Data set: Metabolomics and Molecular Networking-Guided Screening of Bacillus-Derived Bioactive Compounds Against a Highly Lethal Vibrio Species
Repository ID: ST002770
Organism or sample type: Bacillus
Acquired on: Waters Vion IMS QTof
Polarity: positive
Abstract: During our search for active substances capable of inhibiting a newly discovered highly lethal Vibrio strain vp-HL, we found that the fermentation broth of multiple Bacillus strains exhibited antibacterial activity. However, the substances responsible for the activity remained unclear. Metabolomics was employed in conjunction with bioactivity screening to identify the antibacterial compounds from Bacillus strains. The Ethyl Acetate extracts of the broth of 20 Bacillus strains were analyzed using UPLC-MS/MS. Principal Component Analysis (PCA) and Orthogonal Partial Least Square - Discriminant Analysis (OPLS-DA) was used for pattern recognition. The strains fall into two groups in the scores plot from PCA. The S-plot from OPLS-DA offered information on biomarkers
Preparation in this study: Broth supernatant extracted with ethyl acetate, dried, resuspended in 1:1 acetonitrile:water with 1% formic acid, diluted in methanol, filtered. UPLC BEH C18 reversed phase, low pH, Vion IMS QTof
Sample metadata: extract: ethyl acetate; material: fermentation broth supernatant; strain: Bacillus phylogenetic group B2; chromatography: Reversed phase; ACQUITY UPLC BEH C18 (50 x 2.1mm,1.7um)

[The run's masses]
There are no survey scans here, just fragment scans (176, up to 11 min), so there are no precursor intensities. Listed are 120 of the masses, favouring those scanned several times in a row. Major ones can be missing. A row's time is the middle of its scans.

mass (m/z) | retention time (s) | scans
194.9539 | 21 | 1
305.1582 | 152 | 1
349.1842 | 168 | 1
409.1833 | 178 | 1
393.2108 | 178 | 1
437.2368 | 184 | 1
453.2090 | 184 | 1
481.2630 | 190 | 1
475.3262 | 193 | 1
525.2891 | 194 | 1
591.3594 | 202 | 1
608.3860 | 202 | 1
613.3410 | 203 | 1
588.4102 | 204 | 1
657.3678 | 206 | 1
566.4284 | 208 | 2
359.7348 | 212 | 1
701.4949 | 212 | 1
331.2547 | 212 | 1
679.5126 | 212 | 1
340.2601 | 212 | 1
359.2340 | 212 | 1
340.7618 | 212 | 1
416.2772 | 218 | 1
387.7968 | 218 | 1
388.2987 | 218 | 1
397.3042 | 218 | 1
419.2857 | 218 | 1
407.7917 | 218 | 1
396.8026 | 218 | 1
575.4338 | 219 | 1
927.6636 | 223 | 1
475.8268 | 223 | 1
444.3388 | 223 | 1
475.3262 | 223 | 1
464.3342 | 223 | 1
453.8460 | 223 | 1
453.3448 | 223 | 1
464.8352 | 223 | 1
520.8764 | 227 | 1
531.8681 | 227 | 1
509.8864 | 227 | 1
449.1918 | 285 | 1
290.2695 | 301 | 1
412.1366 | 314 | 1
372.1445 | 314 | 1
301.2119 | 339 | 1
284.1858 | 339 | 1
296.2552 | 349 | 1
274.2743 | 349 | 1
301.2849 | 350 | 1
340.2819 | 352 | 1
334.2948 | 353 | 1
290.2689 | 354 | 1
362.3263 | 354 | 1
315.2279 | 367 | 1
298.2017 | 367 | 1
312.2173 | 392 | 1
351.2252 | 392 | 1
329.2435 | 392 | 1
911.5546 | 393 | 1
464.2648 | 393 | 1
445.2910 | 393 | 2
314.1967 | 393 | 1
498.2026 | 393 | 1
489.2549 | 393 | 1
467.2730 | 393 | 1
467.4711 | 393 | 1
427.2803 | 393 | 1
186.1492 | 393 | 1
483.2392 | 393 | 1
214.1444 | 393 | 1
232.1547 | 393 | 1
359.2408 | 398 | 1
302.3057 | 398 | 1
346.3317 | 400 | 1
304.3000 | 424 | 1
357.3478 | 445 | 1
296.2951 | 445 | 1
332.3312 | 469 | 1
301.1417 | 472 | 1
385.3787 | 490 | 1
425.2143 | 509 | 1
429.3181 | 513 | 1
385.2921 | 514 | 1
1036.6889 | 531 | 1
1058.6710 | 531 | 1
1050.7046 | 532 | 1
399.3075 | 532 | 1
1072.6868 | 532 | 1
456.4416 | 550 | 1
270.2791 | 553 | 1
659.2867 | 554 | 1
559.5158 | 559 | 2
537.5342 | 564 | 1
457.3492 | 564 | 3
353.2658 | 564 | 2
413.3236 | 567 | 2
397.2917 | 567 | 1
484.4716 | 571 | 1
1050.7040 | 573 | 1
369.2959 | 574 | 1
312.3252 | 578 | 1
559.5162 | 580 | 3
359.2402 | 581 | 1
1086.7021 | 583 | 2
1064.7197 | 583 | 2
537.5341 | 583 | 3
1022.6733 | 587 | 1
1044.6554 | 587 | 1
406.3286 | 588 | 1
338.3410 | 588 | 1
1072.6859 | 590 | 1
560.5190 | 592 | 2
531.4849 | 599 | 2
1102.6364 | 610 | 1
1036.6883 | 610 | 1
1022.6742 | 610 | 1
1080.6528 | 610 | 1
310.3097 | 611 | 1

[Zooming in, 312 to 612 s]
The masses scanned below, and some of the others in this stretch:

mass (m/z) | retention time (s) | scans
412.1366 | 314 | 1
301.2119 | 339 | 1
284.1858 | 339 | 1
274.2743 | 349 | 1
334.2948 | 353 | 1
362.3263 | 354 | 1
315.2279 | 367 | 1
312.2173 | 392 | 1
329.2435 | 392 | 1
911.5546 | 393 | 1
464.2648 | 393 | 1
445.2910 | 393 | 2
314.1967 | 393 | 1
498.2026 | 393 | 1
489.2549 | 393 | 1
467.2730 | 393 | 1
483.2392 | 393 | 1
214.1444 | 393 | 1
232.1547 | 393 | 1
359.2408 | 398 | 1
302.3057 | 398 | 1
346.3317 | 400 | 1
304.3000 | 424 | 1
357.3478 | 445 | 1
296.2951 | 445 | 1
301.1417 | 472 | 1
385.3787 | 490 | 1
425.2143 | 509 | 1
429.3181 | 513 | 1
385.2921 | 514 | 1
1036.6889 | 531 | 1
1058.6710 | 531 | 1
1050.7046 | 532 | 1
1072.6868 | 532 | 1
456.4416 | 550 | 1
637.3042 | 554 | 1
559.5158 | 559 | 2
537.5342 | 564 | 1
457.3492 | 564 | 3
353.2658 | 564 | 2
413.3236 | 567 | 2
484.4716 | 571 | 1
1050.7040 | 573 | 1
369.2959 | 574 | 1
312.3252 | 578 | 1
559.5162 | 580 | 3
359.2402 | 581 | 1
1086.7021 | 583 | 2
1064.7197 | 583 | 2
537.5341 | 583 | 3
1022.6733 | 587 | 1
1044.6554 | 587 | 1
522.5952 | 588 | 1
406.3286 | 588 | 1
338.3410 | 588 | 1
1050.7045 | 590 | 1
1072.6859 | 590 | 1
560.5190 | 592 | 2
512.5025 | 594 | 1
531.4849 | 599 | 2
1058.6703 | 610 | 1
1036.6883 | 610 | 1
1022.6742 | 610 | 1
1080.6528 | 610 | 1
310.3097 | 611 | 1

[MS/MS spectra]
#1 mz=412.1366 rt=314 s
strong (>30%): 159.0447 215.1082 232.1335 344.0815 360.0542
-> Ion formula C20H23NNaO7+; adduct and structure open. Another ion of the same compound would help confirm this. Estimated probability 0.96.
Assigned peaks:
- 159.0447 = C10H7O2+
- 232.1335 = C14H18NO2+

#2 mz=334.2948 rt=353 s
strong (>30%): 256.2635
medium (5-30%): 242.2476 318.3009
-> Ion formula C18H40NO4+; adduct and structure open. Estimated probability 0.93.
Assigned peaks:
- 242.2476 = C15H32NO+ loss of C3H8O3
- 256.2635 = C16H34NO+ loss of C2H6O3

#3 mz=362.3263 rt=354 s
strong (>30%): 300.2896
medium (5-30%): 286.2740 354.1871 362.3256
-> Ion formula C20H44NO4+; adduct and structure open. Estimated probability 0.94.
Assigned peaks:
- 286.2740 = C17H36NO2+ loss of C3H8O2
- 300.2896 = C18H38NO2+ loss of C2H6O2
- 362.3256 = C20H44NO4+ precursor
Possible structures (probability):
- CCCCCCCCCCCCN(CCOCCO)CCOCCO as [M+H]+ 9%
- 2-dodecoxyethyl-tris(2-hydroxyethyl)azanium, CCCCCCCCCCCCOCC[N+](CCO)(CCO)CCO as [M]+ 3%
- not listed 88%

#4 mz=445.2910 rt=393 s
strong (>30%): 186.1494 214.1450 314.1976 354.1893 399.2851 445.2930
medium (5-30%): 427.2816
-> C22H41N2O7+; most likely C22H40N2O7 as [M+H]+. No structure assigned. Estimated probability 0.91. Class: Peptidomimetics. Another ion of the same compound would help confirm this.
Assigned peaks:
- 186.1494 = C10H20NO2+
- 214.1450 = C11H20NO3+
- 314.1976 = C16H28NO5+
- 399.2851 = C21H39N2O5+ loss of CH2O2
- 427.2816 = C22H39N2O6+ loss of H2O
- 445.2930 = C22H41N2O7+ precursor

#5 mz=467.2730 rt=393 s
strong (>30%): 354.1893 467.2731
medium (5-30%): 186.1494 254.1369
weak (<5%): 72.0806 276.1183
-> Comes out with scan 4, and together they fit one molecule, C22H40N2O7, as [M+H]+ there and [M+Na]+ here. That would make the ion C22H40N2NaO7+.
Assigned peaks:
- 72.0806 = C4H10N+
- 186.1494 = C10H20NO2+
- 254.1369 = C11H21NNaO4+
- 467.2731 = C22H40N2NaO7+ precursor

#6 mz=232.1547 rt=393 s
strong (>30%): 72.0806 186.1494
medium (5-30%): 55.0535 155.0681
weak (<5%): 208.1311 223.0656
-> Ion formula C11H22NO4+; adduct and structure open. Estimated probability 1.00. Class: Carboxylic acids and derivatives.
Assigned peaks:
- 55.0535 = C4H7+
- 72.0806 = C4H10N+
- 186.1494 = C10H20NO2+ loss of CH2O2

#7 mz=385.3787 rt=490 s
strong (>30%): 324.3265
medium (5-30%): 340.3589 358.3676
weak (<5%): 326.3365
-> Ion formula C23H49N2O2+; adduct and structure open. Estimated probability 0.98.
Assigned peaks:
- 324.3265 = C21H42NO+ loss of C2H7NO
- 340.3589 = C22H46NO+ loss of CH3NO
- 358.3676 = C22H48NO2+ loss of HCN

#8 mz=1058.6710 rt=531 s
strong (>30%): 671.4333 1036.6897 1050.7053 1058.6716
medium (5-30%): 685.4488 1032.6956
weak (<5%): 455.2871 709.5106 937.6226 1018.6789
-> Ion formula C53H93N7NaO13+; adduct and structure open. Another ion of the same compound would help confirm this.

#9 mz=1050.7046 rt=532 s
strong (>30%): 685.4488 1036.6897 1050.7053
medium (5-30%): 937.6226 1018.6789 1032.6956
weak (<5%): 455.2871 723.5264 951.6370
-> C54H96N7O13+; most likely C54H95N7O13 as [M+H]+. No structure assigned. Estimated probability 0.74.
Assigned peaks:
- 951.6370 = C49H87N6O12+ loss of C5H9NO
- 1018.6789 = C53H92N7O12+ loss of CH4O
- 1032.6956 = C54H94N7O12+ loss of H2O
- 1036.6897 = C53H94N7O13+ loss of CH2
- 1050.7053 = C54H96N7O13+ precursor

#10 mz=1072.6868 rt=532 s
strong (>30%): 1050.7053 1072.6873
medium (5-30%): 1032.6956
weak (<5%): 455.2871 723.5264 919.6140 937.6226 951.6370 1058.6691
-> Comes out with scan 9, and the two masses fit one molecule, C54H95N7O13, as [M+H]+ there and [M+Na]+ here. The ion is then C54H95N7NaO13+.

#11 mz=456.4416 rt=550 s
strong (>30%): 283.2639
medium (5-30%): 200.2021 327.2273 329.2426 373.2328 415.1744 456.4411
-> Ion formula probably C28H58NO3+. This scan alone may not settle the call. Estimated probability 0.85.
Assigned peaks:
- 283.2639 = C18H35O2+
- 456.4411 = C28H58NO3+ precursor

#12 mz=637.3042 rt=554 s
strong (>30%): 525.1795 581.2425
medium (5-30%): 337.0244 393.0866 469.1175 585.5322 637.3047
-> Mass differences fit C4H8 to 581.2425. Candidate ion formulas, none certain: C29H49O15+, score 0.41.

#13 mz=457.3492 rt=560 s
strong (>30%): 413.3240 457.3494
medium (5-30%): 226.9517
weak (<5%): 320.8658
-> Ion formula C24H50NaO6+; adduct and structure open. This scan alone may not settle the call. Estimated probability 0.92.
Possible structures for C24H50O6 [M+Na]+ (probability):
- CCCCCCCCCCCCCCOCCOCCOCCOCCOCCO 32%
- CCCCCCCCCCCCOCC(C)OCC(C)OCCOCCOCCO 3%
- not listed 65%

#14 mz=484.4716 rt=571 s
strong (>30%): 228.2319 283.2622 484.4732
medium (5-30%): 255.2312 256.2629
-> Ion formula C30H62NO3+; adduct and structure open. This scan alone may not settle the call. Estimated probability 0.91.
Assigned peaks:
- 228.2319 = C14H30NO+
- 255.2312 = C16H31O2+
- 256.2629 = C16H34NO+
- 283.2622 = C18H35O2+
- 484.4732 = C30H62NO3+ precursor

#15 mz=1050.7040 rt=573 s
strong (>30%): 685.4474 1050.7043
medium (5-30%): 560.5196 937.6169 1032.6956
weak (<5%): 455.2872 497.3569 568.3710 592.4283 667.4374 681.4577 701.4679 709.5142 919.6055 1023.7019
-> Ion formula C54H96N7O13+; adduct and structure open. Estimated probability 0.99. Class: Peptidomimetics.
Assigned peaks:
- 592.4283 = C28H58N5O8+
- 937.6169 = C48H85N6O12+
- 1032.6956 = C54H94N7O12+ loss of H2O
- 1050.7043 = C54H96N7O13+ precursor

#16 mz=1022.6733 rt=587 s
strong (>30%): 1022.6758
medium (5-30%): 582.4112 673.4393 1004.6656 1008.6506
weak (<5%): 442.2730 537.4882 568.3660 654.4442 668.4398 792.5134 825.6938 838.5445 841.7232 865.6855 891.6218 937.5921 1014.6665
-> Tentatively COC(=O)CC1NC(=O)C(C(C)C)NC(=O)C(CC(C)C)NC(=O)C(CC(C)C)NC(=O)C(CCC(=O)O)NC(=O)CC(CCCCCCCCC(C)C)OC(=O)C(C(C)C)NC(=O)C(CC(C)C)NC1=O or a related isomer (C52H91N7O13, [M+H]+). Estimated probability 0.52. Class: Peptidomimetics. This scan alone may not settle the call.
Assigned peaks:
- 792.5134 = C41H70N5O10+
- 825.6938 = C49H89N6O4+
- 1004.6656 = C52H90N7O12+ loss of H2O
- 1022.6758 = C52H92N7O13+ precursor

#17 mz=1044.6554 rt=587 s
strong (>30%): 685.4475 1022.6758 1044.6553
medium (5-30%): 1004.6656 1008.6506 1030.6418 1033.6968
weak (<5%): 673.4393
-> Appears at about the same time as scan 16, and together they fit one molecule, C52H91N7O13, as [M+H]+ there and [M+Na]+ here. Without that clue: [M+Na]+ of C52H91N7O13; probably Surfactin B, CC(C)CCCCCCCCC1CC(=O)NC(CCC(=O)O)C(=O)NC(CC(C)C)C(=O)NC(CC(C)C)C(=O)NC(C(C)C)C(=O)NC(CC(=O)O)C(=O)NC(CC(C)C)C(=O)NC(CC(C)C)C(=O)O1 or a near isomer. Estimated probability 0.77.
Assigned peaks:
- 1030.6418 = C51H89N7NaO13+ loss of CH2
- 1044.6553 = C52H91N7NaO13+ precursor

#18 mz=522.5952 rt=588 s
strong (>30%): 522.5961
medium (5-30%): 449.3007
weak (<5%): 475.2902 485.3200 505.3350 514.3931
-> Ion formula probably C36H76N+. This scan alone may not settle the call.

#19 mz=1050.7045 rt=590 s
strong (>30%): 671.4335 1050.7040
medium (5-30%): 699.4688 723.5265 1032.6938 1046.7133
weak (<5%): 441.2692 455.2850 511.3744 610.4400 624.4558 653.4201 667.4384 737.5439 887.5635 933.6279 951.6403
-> Tentatively CCCC1NC(=O)C(CCC(=O)O)NC(=O)CC(CCCCCCCCCCCC(C)C)OC(=O)C(C(C)C)NC(=O)C(CC(C)C)NC(=O)C(CC(=O)O)NC(=O)C(CC(C)C)NC(=O)C(CC(C)C)NC1=O or a related isomer (C54H95N7O13, [M+H]+). Estimated probability 0.52. Class: Peptidomimetics.
Assigned peaks:
- 887.5635 = C49H79N2O12+
- 951.6403 = C49H87N6O12+ loss of C5H9NO
- 1032.6938 = C54H94N7O12+ loss of H2O
- 1050.7040 = C54H96N7O13+ precursor

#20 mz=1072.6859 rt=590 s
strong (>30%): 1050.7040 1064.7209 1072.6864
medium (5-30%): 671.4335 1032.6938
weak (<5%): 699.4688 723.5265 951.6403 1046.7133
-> Appears at about the same time as scan 19, and the two masses fit one molecule, C54H95N7O13, as [M+H]+ there and [M+Na]+ here. So this ion is probably C54H95N7NaO13+.

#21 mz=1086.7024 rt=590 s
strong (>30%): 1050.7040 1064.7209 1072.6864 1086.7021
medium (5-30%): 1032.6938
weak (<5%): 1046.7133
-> Ion formula probably C55H97N7NaO13+. Another ion of the same compound would help confirm this. Estimated probability 0.52.
Assigned peaks:
- 1072.6864 = C54H95N7NaO13+ loss of CH2
- 1086.7021 = C55H97N7NaO13+ precursor

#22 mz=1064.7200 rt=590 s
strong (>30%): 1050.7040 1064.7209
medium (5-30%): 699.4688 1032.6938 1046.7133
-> Ion formula probably C55H98N7O13+. Estimated probability 0.68. Class: Peptidomimetics. This scan alone may not settle the call.
Assigned peaks:
- 1032.6938 = C54H94N7O12+ loss of CH4O
- 1046.7133 = C55H96N7O12+ loss of H2O
- 1050.7040 = C54H96N7O13+ loss of CH2
- 1064.7209 = C55H98N7O13+ precursor

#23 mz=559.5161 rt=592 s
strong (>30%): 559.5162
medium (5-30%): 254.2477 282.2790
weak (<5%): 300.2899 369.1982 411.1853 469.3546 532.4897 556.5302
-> Ion formula probably C34H68N2NaO2+. Another ion of the same compound would help confirm this. Estimated probability 0.77.
Assigned peaks:
- 254.2477 = C16H32NO+
- 282.2790 = C18H36NO+
- 300.2899 = C18H38NO2+
- 559.5162 = C34H68N2NaO2+ precursor

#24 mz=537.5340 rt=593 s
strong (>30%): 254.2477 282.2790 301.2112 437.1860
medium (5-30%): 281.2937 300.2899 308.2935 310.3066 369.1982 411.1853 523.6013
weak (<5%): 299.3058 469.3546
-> C34H69N2O2+; most likely C34H68N2O2 as [M+H]+. No structure assigned. This scan alone may not settle the call. Estimated probability 0.73.
Assigned peaks:
- 254.2477 = C16H32NO+
- 281.2937 = C18H37N2+
- 282.2790 = C18H36NO+
- 299.3058 = C18H39N2O+
- 300.2899 = C18H38NO2+
- 308.2935 = C20H38NO+
Possible structures for C34H68N2O2 [M+H]+ (probability):
- N-[2-(hexadecanoylamino)ethyl]hexadecanamide, CCCCCCCCCCCCCCCC(=O)NCCNC(=O)CCCCCCCCCCCCCCC 33%
- CCCCCCCCCCCCCC(=O)N(CC)CCN(CC)C(=O)CCCCCCCCCCCCC 3%
- not listed 64%

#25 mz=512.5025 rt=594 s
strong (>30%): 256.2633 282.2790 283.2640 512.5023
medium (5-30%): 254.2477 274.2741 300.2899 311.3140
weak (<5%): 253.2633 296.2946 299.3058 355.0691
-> Ion formula probably C32H66NO3+. Estimated probability 0.74.
Assigned peaks:
- 254.2477 = C16H32NO+
- 256.2633 = C16H34NO+
- 274.2741 = C16H36NO2+
- 282.2790 = C18H36NO+
- 283.2640 = C18H35O2+
- 300.2899 = C18H38NO2+
- 512.5023 = C32H66NO3+ precursor

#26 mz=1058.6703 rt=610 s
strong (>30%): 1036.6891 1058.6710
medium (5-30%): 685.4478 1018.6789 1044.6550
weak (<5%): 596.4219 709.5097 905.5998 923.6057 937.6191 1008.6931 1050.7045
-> Ion formula probably C53H93N7NaO13+.

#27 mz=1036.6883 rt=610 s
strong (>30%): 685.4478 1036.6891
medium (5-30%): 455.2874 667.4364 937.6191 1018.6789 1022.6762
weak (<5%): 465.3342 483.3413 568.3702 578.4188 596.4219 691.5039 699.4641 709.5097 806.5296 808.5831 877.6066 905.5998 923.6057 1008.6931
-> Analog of Surfactin B (CC(C)CCCCCCCCC1CC(=O)NC(CCC(=O)O)C(=O)NC(CC(C)C)C(=O)NC(CC(C)C)C(=O)NC(C(C)C)C(=O)NC(CC(=O)O)C(=O)NC(CC(C)C)C(=O)NC(CC(C)C)C(=O)O1); mass difference +14.0157, +CH2. So [M+H]+ of C53H93N7O13. Treat the relationship as a lead only.
Assigned peaks:
- 596.4219 = C27H58N5O9+
- 937.6191 = C48H85N6O12+ loss of C5H9NO
- 1008.6931 = C52H94N7O12+ loss of CO
- 1018.6789 = C53H92N7O12+ loss of H2O
- 1022.6762 = C52H92N7O13+ loss of CH2
- 1036.6891 = C53H94N7O13+ precursor

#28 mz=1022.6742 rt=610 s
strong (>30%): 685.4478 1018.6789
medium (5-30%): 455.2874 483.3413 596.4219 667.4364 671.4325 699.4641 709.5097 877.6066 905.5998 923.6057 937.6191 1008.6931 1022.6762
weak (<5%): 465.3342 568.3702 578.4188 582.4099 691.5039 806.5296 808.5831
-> [M+H]+ of C52H91N7O13; probably Surfactin B, CC(C)CCCCCCCCC1CC(=O)NC(CCC(=O)O)C(=O)NC(CC(C)C)C(=O)NC(CC(C)C)C(=O)NC(C(C)C)C(=O)NC(CC(=O)O)C(=O)NC(CC(C)C)C(=O)NC(CC(C)C)C(=O)O1 or a near isomer. Estimated probability 0.87. Class: Peptidomimetics.
Assigned peaks:
- 596.4219 = C27H58N5O9+
- 806.5296 = C42H72N5O10+
- 923.6057 = C47H83N6O12+ loss of C5H9NO
- 937.6191 = C48H85N6O12+ loss of C4H7NO
- 1022.6762 = C52H92N7O13+ precursor

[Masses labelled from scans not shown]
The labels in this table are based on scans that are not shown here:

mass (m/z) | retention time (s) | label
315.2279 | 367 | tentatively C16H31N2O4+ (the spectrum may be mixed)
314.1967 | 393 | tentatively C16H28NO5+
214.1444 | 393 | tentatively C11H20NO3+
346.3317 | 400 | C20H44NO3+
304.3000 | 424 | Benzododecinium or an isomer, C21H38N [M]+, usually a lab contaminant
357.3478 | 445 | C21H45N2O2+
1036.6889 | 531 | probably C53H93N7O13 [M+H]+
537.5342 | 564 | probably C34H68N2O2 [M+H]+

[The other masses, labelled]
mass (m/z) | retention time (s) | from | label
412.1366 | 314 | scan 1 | probably C20H23NNaO7+
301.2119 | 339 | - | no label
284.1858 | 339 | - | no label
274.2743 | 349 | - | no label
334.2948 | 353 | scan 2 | C18H40NO4+
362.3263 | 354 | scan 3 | C20H44NO4+
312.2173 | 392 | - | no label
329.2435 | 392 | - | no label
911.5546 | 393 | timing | probably [2M+Na]+ of the molecule that gives 445.2910 (C22H40N2O7)
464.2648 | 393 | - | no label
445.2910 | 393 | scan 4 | probably C22H40N2O7 [M+H]+
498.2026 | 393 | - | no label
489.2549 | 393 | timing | probably [M+2Na-H]+ of the molecule that gives 445.2910 (C22H40N2O7)
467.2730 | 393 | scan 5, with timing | probably [M+Na]+ of the molecule that gives 445.2910 (C22H40N2O7)
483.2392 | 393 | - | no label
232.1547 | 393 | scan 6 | C11H22NO4+
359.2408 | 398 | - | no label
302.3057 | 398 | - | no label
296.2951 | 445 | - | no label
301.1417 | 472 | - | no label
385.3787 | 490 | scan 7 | C23H49N2O2+
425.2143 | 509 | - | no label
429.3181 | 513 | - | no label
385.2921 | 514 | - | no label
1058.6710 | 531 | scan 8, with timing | probably [M+Na]+ of the molecule that gives 1036.6889 (C53H93N7O13)
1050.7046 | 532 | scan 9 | probably C54H95N7O13 [M+H]+
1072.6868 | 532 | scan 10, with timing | probably [M+Na]+ of the molecule that gives 1050.7046 (C54H95N7O13)
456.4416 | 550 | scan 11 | tentatively C28H58NO3+
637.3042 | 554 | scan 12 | no label
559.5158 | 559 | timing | probably [M+Na]+ of the molecule that gives 537.5342 (C34H68N2O2)
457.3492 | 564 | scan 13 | probably C24H50NaO6+
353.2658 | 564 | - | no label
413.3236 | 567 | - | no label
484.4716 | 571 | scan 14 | probably C30H62NO3+
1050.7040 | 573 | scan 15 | C54H96N7O13+
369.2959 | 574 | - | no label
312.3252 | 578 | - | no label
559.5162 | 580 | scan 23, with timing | probably [M+Na]+ of the molecule that gives 537.5341 (C34H68N2O2)
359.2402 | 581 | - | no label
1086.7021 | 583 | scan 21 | tentatively C55H97N7NaO13+
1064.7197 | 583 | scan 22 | tentatively C55H98N7O13+
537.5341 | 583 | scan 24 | probably C34H68N2O2 [M+H]+
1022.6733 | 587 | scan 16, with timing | tentatively COC(=O)CC1NC(=O)C(C(C)C)NC(=O)C(CC(C)C)NC(=O)C(CC(C)C)NC(=O)C(CCC(=O)O)NC(=O)CC(CCCCCCCCC(C)C)OC(=O)C(C(C)C)NC(=O)C(CC(C)C)NC1=O or an isomer, C52H91N7O13 [M+H]+, though it may just be [M+H]+ of the molecule that gives 1044.6554 (likely Surfactin B or an isomer)
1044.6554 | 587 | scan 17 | likely Surfactin B or an isomer, C52H91N7O13 [M+Na]+
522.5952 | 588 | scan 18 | tentatively C36H76N+
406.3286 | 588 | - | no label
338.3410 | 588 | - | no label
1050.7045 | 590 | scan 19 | tentatively CCCC1NC(=O)C(CCC(=O)O)NC(=O)CC(CCCCCCCCCCCC(C)C)OC(=O)C(C(C)C)NC(=O)C(CC(C)C)NC(=O)C(CC(=O)O)NC(=O)C(CC(C)C)NC(=O)C(CC(C)C)NC1=O or an isomer, C54H95N7O13 [M+H]+
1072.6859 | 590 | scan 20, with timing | probably [M+Na]+ of the molecule that gives 1050.7045 (C54H95N7O13)
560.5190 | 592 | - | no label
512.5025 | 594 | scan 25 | tentatively C32H66NO3+
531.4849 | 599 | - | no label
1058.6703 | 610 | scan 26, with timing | probably [M+Na]+ of the molecule that gives 1036.6883 (C53H93N7O13)
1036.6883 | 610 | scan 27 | probably C53H93N7O13 [M+H]+
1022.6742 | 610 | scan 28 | likely Surfactin B or an isomer, C52H91N7O13 [M+H]+
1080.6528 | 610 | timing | probably [M+2Na-H]+ of the molecule that gives 1036.6883 (C53H93N7O13)
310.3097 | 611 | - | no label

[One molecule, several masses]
- At 393 s, 4 masses probably come from one molecule, C22H40N2O7: 445.2910 [M+H]+, 467.2730 [M+Na]+, 489.2549 [M+2Na-H]+ and 911.5546 [2M+Na]+.
- At 531 s, 2 masses probably come from one molecule, C53H93N7O13: 1036.6889 [M+H]+ and 1058.6710 [M+Na]+.
- At 532 s, 2 masses probably come from one molecule, C54H95N7O13: 1050.7046 [M+H]+ and 1072.6868 [M+Na]+.
- At 564 s, 2 masses probably come from one molecule, C34H68N2O2: 537.5342 [M+H]+ and 559.5158 [M+Na]+.
- At 583 s, 2 masses probably come from one molecule, C34H68N2O2: 537.5341 [M+H]+ and 559.5162 [M+Na]+.
- At 590 s, 2 masses probably come from one molecule, tentatively CCCC1NC(=O)C(CCC(=O)O)NC(=O)CC(CCCCCCCCCCCC(C)C)OC(=O)C(C(C)C)NC(=O)C(CC(C)C)NC(=O)C(CC(=O)O)NC(=O)C(CC(C)C)NC(=O)C(CC(C)C)NC1=O or an isomer (C54H95N7O13): 1050.7045 [M+H]+ and 1072.6859 [M+Na]+.
- At 610 s, 3 masses probably come from one molecule, C53H93N7O13: 1036.6883 [M+H]+, 1058.6703 [M+Na]+ and 1080.6528 [M+2Na-H]+.